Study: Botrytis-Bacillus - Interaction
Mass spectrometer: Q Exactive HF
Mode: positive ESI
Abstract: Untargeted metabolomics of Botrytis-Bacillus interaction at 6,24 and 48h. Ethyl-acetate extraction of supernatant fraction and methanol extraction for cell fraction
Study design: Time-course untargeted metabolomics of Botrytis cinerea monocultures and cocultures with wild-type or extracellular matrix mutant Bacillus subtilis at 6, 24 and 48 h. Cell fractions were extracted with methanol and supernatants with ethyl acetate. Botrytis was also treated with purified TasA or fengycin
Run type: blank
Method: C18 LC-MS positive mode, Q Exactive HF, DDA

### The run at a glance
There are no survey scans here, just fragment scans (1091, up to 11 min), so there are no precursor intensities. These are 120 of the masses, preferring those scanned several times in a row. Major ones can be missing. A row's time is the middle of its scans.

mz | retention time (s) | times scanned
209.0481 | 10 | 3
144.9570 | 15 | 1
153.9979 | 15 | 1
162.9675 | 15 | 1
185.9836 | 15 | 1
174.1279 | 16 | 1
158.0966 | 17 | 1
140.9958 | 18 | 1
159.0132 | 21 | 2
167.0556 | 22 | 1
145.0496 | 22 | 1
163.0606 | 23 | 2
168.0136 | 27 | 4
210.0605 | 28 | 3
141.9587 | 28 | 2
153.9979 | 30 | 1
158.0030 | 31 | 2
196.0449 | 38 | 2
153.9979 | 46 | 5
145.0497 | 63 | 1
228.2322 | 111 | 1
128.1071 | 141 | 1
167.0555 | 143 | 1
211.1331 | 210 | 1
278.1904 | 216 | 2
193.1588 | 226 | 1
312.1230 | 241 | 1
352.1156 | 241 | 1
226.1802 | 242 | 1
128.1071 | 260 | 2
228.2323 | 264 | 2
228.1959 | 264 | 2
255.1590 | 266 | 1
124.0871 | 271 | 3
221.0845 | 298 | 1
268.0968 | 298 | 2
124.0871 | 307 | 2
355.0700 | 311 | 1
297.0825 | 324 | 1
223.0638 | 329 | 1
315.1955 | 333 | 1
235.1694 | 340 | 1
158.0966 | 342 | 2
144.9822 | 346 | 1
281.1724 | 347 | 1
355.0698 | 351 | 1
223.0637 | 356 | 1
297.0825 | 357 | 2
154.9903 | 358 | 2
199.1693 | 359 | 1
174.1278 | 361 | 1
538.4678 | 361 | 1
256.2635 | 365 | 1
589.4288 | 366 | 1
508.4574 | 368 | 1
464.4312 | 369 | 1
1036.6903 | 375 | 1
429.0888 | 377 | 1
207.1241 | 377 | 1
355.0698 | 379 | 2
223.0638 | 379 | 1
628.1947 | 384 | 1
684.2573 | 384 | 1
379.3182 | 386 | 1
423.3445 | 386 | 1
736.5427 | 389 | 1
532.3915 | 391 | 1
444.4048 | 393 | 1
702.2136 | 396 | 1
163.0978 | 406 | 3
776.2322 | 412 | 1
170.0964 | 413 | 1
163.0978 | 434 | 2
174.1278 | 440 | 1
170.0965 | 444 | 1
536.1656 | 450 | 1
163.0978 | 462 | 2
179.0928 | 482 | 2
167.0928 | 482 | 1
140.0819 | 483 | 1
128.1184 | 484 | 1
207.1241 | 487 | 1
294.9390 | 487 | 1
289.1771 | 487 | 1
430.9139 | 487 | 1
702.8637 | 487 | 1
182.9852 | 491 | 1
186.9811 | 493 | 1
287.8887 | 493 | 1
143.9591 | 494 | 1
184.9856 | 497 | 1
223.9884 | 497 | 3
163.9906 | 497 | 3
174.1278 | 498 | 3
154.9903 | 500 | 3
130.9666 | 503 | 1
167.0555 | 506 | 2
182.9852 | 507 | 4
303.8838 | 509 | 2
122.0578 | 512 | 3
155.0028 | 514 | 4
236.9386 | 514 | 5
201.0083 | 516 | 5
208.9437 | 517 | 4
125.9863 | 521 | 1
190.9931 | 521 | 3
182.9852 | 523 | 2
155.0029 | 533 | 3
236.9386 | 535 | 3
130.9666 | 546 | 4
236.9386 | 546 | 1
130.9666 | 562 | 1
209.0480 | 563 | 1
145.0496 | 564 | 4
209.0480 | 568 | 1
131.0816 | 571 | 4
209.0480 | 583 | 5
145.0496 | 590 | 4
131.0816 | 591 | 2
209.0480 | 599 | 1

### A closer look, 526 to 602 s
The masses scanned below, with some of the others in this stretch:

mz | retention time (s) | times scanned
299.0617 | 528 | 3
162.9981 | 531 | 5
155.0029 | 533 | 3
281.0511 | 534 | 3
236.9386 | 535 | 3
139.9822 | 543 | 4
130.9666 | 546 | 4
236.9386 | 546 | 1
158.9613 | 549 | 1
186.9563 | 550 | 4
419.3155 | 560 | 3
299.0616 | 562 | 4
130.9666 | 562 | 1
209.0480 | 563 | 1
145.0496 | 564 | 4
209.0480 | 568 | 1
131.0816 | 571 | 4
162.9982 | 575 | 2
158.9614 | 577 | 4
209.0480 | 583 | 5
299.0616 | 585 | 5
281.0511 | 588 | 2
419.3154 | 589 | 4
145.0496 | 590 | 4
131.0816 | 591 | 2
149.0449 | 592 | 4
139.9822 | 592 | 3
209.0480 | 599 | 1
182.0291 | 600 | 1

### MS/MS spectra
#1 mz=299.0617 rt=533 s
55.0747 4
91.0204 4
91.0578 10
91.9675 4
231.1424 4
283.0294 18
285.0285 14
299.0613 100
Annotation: Tentative composition C12H16N2O3PS+. A better scan would help confirm this.

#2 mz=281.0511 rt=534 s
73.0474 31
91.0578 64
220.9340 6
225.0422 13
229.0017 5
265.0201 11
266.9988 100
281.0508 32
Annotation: Likely siloxane background ion.

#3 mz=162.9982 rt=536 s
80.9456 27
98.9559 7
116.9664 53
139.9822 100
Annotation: Likely inorganic or metal-containing ion.

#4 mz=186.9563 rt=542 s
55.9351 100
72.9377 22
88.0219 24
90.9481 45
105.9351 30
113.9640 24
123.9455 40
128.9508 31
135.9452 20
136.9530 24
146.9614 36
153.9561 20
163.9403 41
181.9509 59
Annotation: Likely inorganic or metal-containing ion.

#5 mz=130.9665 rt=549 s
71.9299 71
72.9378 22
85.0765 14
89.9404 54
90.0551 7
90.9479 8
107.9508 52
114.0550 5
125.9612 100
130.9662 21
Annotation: Likely inorganic or metal-containing ion.

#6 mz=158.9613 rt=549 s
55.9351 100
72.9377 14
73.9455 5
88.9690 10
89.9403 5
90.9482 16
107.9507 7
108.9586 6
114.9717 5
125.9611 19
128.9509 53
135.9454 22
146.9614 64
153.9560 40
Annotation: Likely salt cluster ion.

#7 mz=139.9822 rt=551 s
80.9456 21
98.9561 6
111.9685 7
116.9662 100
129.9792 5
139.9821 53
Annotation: Likely inorganic or metal-containing ion.

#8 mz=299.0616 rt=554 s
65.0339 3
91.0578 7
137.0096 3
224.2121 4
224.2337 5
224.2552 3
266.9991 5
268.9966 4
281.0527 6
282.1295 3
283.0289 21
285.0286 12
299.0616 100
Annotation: Likely metal adduct ion.

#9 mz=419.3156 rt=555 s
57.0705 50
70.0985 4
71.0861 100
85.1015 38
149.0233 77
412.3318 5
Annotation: Likely formula C26H42O4 ([M+H]+, ion C26H43O4+).
Fragment ions: 57.0705 = C4H9+ | 71.0861 = C5H11+ | 85.1015 = C6H13+ | 149.0233 = C8H5O3+

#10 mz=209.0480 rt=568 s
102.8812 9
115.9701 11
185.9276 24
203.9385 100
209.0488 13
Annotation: Likely inorganic or metal-containing ion. A better scan would help confirm this.

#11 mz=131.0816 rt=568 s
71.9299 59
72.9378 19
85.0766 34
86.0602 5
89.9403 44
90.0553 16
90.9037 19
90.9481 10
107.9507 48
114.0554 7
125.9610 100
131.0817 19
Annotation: Likely formula C5H10N2O2 ([M+H]+, ion C5H11N2O2+). Some main peaks are unassigned, so the spectrum may be mixed.

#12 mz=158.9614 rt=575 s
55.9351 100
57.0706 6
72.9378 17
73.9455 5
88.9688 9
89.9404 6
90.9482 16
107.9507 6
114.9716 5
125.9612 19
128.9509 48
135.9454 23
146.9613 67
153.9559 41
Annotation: Likely salt cluster ion.

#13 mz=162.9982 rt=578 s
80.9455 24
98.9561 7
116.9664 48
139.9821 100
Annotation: Likely inorganic or metal-containing ion.

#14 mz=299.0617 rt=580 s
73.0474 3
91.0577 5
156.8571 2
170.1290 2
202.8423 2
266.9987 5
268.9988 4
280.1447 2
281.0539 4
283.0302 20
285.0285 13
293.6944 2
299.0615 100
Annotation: Likely metal adduct ion.

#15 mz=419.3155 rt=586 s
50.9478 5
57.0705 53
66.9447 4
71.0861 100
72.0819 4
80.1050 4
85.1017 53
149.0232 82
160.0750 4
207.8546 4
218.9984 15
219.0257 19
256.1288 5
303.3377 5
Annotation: Likely formula C26H42O4 ([M+H]+, ion C26H43O4+). Likely class: Benzene and substituted derivatives.
Fragment ions: 57.0705 = C4H9+ | 71.0861 = C5H11+ | 85.1017 = C6H13+ | 149.0232 = C8H5O3+

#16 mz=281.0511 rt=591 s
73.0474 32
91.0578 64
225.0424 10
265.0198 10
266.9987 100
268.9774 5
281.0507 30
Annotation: Likely siloxane background ion.

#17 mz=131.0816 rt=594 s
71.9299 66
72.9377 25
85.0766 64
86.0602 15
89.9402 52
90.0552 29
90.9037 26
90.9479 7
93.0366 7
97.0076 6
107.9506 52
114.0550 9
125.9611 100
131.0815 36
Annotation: Likely formula C5H10N2O2 ([M+H]+, ion C5H11N2O2+). Some main peaks are unassigned, so the spectrum may be mixed.

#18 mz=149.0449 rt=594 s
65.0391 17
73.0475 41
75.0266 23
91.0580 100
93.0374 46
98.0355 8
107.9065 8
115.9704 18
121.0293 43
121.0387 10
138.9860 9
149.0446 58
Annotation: No annotation.

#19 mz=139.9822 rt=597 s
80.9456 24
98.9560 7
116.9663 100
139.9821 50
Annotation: Likely inorganic or metal-containing ion.

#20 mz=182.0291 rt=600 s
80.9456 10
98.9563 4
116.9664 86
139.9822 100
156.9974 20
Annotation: Likely inorganic or metal-containing ion.

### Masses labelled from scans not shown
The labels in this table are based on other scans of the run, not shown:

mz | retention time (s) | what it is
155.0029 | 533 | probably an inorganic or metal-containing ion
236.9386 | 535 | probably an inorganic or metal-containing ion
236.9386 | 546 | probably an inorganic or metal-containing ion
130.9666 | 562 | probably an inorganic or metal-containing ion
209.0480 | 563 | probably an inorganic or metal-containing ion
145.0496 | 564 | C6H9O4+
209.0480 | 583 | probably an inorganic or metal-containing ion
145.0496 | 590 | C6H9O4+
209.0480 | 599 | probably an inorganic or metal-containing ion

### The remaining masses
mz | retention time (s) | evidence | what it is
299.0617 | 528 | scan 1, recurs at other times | tentatively C12H16N2O3PS+ (perhaps background, or a peak's tail)
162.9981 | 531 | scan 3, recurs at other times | probably an inorganic or metal-containing ion (perhaps background, or a peak's tail)
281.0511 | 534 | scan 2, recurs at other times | probably a siloxane background ion (perhaps background, or a peak's tail)
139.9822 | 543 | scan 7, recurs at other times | probably an inorganic or metal-containing ion (perhaps background, or a peak's tail)
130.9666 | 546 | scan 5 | probably an inorganic or metal-containing ion
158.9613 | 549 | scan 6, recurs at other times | probably a salt cluster ion (perhaps background, or a peak's tail)
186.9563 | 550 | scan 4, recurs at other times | probably an inorganic or metal-containing ion (perhaps background, or a peak's tail)
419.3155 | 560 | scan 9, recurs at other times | probably C26H42O4 [M+H]+ (perhaps background, or a peak's tail)
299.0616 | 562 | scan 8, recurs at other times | probably a metal adduct ion (perhaps background, or a peak's tail)
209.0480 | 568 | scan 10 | probably an inorganic or metal-containing ion
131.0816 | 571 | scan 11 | probably C5H10N2O2 [M+H]+ (the spectrum may be mixed)
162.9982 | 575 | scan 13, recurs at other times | probably an inorganic or metal-containing ion (perhaps background, or a peak's tail)
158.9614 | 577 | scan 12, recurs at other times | probably a salt cluster ion (perhaps background, or a peak's tail)
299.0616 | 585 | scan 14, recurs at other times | probably a metal adduct ion (perhaps background, or a peak's tail)
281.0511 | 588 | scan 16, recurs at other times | probably a siloxane background ion (perhaps background, or a peak's tail)
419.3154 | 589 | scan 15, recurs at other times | probably C26H42O4 [M+H]+ (perhaps background, or a peak's tail)
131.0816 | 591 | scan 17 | probably C5H10N2O2 [M+H]+ (the spectrum may be mixed)
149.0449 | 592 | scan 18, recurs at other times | unknown (perhaps background, or a peak's tail)
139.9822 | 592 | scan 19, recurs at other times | probably an inorganic or metal-containing ion (perhaps background, or a peak's tail)
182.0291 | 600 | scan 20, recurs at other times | probably an inorganic or metal-containing ion (perhaps background, or a peak's tail)